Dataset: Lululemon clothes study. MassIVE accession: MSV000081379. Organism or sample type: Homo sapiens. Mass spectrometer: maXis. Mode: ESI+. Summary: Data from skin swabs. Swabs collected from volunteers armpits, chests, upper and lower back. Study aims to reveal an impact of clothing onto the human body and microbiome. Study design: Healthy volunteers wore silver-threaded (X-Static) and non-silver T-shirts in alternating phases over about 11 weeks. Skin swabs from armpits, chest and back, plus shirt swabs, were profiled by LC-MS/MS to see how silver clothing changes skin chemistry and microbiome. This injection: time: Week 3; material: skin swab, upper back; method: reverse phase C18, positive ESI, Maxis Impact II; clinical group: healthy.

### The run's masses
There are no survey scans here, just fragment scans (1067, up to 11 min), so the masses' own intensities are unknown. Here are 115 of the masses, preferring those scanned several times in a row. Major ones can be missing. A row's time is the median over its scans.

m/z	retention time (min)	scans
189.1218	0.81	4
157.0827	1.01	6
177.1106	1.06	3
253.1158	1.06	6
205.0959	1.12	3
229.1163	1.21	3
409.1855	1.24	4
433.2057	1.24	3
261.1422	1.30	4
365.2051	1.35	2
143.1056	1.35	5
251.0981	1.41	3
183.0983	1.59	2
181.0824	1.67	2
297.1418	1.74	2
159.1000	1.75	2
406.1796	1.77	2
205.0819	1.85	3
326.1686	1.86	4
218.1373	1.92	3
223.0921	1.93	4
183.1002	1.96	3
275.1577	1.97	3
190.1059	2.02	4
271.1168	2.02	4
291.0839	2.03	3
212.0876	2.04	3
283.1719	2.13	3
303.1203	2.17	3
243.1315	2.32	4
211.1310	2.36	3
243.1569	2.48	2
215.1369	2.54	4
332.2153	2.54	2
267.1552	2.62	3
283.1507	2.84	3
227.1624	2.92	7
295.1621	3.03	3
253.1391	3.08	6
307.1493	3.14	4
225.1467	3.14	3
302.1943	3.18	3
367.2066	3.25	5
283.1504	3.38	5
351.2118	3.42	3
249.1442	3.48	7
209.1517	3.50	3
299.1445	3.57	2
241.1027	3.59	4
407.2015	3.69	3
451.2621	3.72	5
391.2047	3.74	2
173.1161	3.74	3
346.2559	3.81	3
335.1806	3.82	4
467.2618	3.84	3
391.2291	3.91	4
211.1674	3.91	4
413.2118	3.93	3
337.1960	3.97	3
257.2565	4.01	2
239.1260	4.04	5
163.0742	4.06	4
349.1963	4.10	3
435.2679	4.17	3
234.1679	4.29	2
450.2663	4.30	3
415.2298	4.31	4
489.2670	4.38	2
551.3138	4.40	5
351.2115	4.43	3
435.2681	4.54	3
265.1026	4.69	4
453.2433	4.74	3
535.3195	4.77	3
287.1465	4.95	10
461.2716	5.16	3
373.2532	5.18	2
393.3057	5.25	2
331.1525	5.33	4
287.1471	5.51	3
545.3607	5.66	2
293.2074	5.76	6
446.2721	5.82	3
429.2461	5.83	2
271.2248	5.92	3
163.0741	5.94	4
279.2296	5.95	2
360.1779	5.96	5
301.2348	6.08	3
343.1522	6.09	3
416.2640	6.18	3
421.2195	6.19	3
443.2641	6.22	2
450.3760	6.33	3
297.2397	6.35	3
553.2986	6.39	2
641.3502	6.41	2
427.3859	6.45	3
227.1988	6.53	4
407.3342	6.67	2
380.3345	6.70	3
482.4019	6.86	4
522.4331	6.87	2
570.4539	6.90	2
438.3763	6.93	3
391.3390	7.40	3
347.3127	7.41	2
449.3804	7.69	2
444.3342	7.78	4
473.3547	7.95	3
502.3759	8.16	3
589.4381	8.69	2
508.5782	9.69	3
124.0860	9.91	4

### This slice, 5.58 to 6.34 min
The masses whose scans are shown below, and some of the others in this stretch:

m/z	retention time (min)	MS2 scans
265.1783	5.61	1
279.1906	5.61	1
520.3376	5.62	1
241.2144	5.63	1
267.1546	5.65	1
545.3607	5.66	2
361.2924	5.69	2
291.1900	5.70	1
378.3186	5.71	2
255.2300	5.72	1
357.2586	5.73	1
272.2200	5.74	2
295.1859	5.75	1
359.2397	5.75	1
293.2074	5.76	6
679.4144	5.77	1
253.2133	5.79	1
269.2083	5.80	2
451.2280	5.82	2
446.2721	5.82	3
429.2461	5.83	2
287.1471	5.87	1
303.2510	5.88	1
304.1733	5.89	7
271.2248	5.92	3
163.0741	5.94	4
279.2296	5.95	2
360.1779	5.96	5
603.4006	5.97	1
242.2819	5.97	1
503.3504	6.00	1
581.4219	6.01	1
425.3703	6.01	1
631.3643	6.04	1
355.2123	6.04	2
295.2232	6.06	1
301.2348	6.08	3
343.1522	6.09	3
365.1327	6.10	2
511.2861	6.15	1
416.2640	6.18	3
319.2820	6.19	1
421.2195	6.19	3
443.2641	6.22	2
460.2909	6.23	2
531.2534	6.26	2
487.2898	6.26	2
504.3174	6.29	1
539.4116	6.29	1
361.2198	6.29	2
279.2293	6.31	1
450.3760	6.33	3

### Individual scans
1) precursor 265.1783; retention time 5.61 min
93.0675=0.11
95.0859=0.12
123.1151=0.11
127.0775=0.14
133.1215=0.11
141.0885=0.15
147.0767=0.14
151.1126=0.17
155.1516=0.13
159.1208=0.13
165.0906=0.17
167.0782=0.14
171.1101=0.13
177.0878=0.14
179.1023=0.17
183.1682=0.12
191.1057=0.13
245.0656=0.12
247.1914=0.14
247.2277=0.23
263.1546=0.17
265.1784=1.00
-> Ion formula probably C16H25O3+. A better scan would help confirm this.

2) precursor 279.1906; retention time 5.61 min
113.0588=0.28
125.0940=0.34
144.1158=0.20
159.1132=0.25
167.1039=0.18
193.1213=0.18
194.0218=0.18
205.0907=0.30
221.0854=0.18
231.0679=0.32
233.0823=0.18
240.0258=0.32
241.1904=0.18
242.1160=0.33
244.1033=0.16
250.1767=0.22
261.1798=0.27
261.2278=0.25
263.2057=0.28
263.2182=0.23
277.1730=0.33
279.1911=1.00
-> Neutral losses: H2O to 261.1798. Ion formula probably C15H28NaO3+. This ion alone may not settle the call.

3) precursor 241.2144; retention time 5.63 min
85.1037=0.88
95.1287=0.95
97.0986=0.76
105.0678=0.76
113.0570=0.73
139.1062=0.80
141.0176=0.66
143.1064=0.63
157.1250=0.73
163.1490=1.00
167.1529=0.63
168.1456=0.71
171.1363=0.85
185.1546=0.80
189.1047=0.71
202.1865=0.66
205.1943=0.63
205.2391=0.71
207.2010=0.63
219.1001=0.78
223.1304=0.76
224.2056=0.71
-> Neutral losses: 2 H2O to 205.1943. Ion formula probably C15H29O2+. Much of the strong signal is not assigned to this ion.

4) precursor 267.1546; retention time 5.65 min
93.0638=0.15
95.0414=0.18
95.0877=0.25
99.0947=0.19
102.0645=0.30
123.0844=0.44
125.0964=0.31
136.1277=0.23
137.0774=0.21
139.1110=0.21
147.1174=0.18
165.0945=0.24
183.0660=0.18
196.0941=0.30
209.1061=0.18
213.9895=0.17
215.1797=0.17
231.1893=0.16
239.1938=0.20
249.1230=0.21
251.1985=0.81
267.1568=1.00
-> Ion formula probably C13H24NaO4+. This ion alone may not settle the call. Much of the strong signal is not assigned to this ion.

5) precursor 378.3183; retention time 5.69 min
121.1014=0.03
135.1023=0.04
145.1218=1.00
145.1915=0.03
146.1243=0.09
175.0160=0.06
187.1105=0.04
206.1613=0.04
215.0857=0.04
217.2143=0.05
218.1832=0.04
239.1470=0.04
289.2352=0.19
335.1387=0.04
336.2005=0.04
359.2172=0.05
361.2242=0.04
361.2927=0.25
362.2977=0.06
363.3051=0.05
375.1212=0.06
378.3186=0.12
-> Neutral losses: NH3 to 361.2927. C20H44NO5+; most likely C20H40O5 as [M+NH4]+. No structure assigned. (p = 0.83).
Chance of each structure:
- 1,6,11,16,21-pentaoxacyclopentacosane, C1CCOCCCCOCCCCOCCCCOCCCCOC1 as [M+NH4]+ 0.54
- 4-[4-[4-[4-(4-aminobutoxy)butoxy]butoxy]butoxy]butan-1-ol, NCCCCOCCCCOCCCCOCCCCOCCCCO as [M+H]+ 0.04
- something else 0.42

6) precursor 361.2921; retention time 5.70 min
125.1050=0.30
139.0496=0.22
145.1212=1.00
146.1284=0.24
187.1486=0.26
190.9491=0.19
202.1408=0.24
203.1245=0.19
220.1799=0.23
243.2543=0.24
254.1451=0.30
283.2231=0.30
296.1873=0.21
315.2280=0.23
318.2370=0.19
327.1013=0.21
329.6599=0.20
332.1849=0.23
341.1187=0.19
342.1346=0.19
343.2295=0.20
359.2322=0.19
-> Appears at about the same time as scan 5, and the two masses fit one molecule, C20H40O5, as [M+NH4]+ there and [M+H]+ here. So this ion is probably C20H41O5+.

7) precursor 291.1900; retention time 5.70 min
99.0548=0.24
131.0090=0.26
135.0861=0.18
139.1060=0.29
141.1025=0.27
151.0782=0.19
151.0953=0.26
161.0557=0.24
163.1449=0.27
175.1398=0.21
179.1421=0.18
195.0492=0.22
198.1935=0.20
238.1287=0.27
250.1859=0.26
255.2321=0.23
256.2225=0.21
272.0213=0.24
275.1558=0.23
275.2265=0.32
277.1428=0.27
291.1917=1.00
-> Ion formula probably C16H28NaO3+. This ion alone may not settle the call. Much of the strong signal is not assigned to this ion.

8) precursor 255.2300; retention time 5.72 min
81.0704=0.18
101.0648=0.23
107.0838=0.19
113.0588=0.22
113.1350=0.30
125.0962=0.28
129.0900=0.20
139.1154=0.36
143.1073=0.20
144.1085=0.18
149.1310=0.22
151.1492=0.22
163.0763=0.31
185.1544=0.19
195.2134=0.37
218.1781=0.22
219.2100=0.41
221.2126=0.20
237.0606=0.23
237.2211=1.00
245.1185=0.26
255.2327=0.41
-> Neutral losses: H2O to 237.2211, 2 H2O to 219.2100. Ion formula probably C16H31O2+. Much of the strong signal is not assigned to this ion.

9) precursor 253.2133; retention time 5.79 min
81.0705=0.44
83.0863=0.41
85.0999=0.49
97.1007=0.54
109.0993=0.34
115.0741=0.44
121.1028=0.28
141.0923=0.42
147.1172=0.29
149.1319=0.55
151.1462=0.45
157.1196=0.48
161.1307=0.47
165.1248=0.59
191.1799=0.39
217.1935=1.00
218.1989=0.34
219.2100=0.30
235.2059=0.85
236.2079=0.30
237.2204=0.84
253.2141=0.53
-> Neutral losses: 2 H2O to 217.1935. Ion formula probably C16H29O2+. A better scan would help confirm this. (p = 0.90)

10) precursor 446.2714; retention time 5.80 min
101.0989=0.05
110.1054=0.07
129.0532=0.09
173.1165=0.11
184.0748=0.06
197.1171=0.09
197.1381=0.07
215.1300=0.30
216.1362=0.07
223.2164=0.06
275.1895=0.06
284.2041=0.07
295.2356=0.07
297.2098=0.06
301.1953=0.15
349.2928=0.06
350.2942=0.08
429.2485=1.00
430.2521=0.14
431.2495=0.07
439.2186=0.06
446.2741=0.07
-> Neutral losses: NH3 to 429.2485. Ranked ion formulas (unconfirmed): C26H40NO3S+ 0.58. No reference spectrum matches.

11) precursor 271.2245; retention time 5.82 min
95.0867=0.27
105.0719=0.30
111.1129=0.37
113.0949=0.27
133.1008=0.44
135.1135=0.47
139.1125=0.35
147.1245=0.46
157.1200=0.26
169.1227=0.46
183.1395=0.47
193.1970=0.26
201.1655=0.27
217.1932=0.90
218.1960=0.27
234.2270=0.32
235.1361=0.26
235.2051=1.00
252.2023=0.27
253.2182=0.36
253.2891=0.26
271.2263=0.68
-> Neutral losses: 2 H2O to 235.2051, 3 H2O to 217.1932. Ion formula probably C16H31O3+. A better scan would help confirm this. (p = 0.88)

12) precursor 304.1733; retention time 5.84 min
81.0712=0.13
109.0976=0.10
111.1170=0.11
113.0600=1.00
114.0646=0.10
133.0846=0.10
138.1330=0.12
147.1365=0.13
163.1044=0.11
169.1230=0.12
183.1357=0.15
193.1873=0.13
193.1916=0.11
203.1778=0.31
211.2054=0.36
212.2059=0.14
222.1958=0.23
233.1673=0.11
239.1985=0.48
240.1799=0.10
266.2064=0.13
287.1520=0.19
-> Ion formula probably C14H26NO6+. A better scan would help confirm this. Much of the strong signal is not assigned to this ion.

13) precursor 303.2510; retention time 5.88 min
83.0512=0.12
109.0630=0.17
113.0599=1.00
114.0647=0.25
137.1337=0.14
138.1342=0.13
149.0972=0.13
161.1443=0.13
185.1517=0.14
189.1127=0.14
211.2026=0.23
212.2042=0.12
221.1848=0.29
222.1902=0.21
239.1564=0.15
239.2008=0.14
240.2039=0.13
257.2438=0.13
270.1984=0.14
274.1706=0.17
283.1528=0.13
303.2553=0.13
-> Neutral losses: CH2O2 to 257.2438. Ion formula probably C17H35O4+. A better scan would help confirm this. Much of the strong signal is not assigned to this ion.

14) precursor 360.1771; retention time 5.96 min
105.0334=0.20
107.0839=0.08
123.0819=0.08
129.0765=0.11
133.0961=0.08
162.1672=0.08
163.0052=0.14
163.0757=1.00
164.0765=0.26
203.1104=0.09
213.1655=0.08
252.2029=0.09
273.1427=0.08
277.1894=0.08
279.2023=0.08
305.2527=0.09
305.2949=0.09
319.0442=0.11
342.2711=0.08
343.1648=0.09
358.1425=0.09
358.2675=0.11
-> Ion formula probably C20H26NO5+. A better scan would help confirm this. (p = 0.84)

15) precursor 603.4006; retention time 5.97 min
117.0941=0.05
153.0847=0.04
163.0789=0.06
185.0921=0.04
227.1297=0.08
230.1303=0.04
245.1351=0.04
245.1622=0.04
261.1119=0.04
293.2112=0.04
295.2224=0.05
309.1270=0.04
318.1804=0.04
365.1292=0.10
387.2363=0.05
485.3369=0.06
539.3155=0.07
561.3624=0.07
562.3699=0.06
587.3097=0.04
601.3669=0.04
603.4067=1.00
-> Ion formula probably C30H60NaO10+. This ion alone may not settle the call. (p = 0.70)

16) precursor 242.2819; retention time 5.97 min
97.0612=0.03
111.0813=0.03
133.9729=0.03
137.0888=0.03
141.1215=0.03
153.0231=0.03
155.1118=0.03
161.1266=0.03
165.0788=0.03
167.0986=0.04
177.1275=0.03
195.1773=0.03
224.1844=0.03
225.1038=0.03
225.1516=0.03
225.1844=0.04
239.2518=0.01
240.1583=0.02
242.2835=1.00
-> Ion formula probably C16H36N+. A better scan would help confirm this.

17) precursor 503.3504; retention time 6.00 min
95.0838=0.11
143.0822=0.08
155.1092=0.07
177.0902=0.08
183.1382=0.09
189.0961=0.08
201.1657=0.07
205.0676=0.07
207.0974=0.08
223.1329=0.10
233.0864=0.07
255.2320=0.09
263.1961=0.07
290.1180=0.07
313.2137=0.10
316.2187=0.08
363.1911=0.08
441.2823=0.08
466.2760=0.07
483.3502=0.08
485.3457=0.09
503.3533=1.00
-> Ion formula probably C25H52NaO8+. This ion alone may not settle the call.

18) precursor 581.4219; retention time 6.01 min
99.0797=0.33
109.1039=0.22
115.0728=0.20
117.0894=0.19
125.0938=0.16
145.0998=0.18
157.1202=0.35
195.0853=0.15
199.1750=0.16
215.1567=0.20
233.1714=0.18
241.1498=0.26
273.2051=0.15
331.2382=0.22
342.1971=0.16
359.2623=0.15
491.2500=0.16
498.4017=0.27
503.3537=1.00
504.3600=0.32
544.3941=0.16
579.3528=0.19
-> The ion is C30H61O10+. A better scan would help confirm this. Much of the strong signal is not assigned to this ion.

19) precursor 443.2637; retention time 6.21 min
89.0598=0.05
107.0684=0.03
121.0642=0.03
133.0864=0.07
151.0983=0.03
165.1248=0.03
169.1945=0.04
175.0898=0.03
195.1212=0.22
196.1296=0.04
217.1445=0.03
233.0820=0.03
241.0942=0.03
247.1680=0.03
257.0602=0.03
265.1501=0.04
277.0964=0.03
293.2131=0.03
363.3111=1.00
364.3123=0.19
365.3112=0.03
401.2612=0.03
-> Neutral losses: SO3 to 363.3111. Likely CCCCCCCCCCCCOCCOCCOCCOCCOS(=O)(=O)O or a close isomer (C20H42O8S, [M+H]+). (p = 0.72) Likely class: Organic sulfuric acids and derivatives.

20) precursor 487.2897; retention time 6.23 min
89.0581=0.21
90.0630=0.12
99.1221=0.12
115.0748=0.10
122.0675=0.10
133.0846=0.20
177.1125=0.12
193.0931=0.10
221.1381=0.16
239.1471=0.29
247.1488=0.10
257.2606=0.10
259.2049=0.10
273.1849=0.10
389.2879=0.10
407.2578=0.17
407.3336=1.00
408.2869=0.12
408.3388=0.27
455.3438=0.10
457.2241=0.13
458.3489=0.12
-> Neutral losses: SO3 to 407.3336. [M+H]+ of C22H46O9S; a weak lead is C12-alkyl-5-ethoxy-sulfate, CCCCCCCCCCCCOCCOCCOCCOCCOCCOS(=O)(=O)O or something close to it. A better scan would help confirm this. (p = 0.68)

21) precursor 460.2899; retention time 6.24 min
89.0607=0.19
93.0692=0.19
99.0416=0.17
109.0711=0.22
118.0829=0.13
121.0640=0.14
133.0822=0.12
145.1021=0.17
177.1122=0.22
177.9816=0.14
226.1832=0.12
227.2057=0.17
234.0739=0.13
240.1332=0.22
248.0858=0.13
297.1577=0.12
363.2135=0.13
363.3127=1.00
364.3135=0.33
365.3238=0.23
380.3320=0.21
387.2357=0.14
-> Elutes with scan 19, and the two masses fit one molecule, C20H42O8S, as [M+H]+ there and [M+NH4]+ here. The ion is then C20H46NO8S+.

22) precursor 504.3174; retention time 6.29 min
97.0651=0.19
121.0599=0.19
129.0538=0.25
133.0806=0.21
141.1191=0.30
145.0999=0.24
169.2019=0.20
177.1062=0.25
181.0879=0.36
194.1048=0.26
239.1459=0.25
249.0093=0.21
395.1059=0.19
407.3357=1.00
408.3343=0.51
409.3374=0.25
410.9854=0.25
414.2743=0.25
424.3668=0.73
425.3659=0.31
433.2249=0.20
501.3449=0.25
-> Comes out with scan 20, and together they fit one molecule, C22H46O9S, as [M+H]+ there and [M+NH4]+ here. The ion is then C22H50NO9S+.

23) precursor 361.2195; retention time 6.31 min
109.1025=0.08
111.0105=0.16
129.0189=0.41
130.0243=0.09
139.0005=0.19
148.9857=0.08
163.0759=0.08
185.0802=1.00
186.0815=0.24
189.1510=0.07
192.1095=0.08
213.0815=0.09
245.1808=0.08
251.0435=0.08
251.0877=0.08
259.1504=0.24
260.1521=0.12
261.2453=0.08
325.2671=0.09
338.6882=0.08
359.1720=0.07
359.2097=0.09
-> Tentatively Tributyl citrate, CCCCOC(=O)CC(O)(CC(=O)OCCCC)C(=O)OCCCC (C18H32O7, [M+H]+). (p = 0.58). Likely class: Carboxylic acids and derivatives.
Chance of each structure for C18H32O7 [M+H]+:
- Tributyl citrate, CCCCOC(=O)CC(O)(CC(=O)OCCCC)C(=O)OCCCC 0.58
- CCCCOC(=O)CC(O)(CC(=O)OCC(C)C)C(=O)OCCCC 0.18
- tris(2-methylpropyl) 2-hydroxypropane-1,2,3-tricarboxylate, CC(C)COC(=O)CC(O)(CC(=O)OCC(C)C)C(=O)OCC(C)C 0.05
- something else 0.19

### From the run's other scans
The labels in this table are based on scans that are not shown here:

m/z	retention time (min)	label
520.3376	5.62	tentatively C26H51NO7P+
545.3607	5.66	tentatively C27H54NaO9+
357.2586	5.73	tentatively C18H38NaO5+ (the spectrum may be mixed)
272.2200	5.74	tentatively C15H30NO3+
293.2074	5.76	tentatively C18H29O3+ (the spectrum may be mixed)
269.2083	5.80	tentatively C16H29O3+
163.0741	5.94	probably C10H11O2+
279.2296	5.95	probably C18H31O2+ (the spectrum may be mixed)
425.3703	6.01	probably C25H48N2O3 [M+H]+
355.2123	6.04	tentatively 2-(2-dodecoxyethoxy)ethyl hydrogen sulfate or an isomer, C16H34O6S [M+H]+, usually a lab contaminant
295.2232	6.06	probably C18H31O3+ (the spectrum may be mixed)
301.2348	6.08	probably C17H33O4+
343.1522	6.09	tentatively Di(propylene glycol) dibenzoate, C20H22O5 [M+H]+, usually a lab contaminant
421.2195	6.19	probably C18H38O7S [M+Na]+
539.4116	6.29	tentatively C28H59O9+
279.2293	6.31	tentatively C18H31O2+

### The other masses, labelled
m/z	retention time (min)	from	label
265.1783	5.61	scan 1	tentatively C16H25O3+
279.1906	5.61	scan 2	tentatively C15H28NaO3+
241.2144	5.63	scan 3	tentatively C15H29O2+ (the spectrum may be mixed)
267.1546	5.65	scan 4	tentatively C13H24NaO4+ (the spectrum may be mixed)
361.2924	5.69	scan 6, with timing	probably [M+H]+ of the molecule that gives 378.3186 (C20H40O5)
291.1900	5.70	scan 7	tentatively C16H28NaO3+ (the spectrum may be mixed)
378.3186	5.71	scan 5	probably C20H40O5 [M+NH4]+
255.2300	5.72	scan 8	tentatively C16H31O2+ (the spectrum may be mixed)
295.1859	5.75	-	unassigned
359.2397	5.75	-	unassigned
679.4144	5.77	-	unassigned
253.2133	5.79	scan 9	tentatively C16H29O2+
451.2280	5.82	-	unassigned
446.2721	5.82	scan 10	unassigned
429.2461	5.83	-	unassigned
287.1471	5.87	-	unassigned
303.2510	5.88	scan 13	tentatively C17H35O4+ (the spectrum may be mixed)
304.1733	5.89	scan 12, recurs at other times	tentatively C14H26NO6+ (the spectrum may be mixed) (perhaps background, or a peak's tail)
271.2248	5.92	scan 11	tentatively C16H31O3+
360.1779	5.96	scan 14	tentatively C20H26NO5+
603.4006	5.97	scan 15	tentatively C30H60NaO10+
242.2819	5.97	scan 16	tentatively C16H36N+
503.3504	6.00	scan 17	tentatively C25H52NaO8+
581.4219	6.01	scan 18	probably C30H61O10+ (the spectrum may be mixed)
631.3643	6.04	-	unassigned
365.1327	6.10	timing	probably [M+Na]+ of the molecule that gives 343.1522 (tentatively Di(propylene glycol) dibenzoate), usually a lab contaminant
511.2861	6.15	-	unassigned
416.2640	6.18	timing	probably [M+NH4]+ of the molecule that gives 421.2195 (C18H38O7S)
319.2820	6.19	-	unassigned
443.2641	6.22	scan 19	likely CCCCCCCCCCCCOCCOCCOCCOCCOS(=O)(=O)O or an isomer, C20H42O8S [M+H]+, usually a lab contaminant
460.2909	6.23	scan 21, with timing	probably [M+NH4]+ of the molecule that gives 443.2641 (likely CCCCCCCCCCCCOCCOCCOCCOCCOS(=O)(=O)O or an isomer), usually a lab contaminant
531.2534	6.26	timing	probably [M+2Na-H]+ of the molecule that gives 487.2898 (tentatively C12-alkyl-5-ethoxy-sulfate or an isomer), usually a lab contaminant
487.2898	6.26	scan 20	tentatively C12-alkyl-5-ethoxy-sulfate or an isomer, C22H46O9S [M+H]+, usually a lab contaminant
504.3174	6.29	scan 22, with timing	probably [M+NH4]+ of the molecule that gives 487.2898 (tentatively C12-alkyl-5-ethoxy-sulfate or an isomer), usually a lab contaminant
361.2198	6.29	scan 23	tentatively Tributyl citrate, C18H32O7 [M+H]+, usually a lab contaminant
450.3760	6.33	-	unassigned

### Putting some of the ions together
- At 5.71 min, 2 masses probably come from one molecule, C20H40O5: 378.3186 [M+NH4]+ and 361.2924 [M+H]+.
- At 6.09 min, 2 masses probably come from one molecule, tentatively Di(propylene glycol) dibenzoate (C20H22O5), usually a lab contaminant: 343.1522 [M+H]+ and 365.1327 [M+Na]+.
- At 6.19 min, 2 masses probably come from one molecule, C18H38O7S: 421.2195 [M+Na]+ and 416.2640 [M+NH4]+.
- At 6.22 min, 2 masses probably come from one molecule, likely CCCCCCCCCCCCOCCOCCOCCOCCOS(=O)(=O)O or an isomer (C20H42O8S), usually a lab contaminant: 443.2641 [M+H]+ and 460.2909 [M+NH4]+.
- At 6.26 min, 3 masses probably come from one molecule, tentatively C12-alkyl-5-ethoxy-sulfate or an isomer (C22H46O9S), usually a lab contaminant: 487.2898 [M+H]+, 504.3174 [M+NH4]+ and 531.2534 [M+2Na-H]+.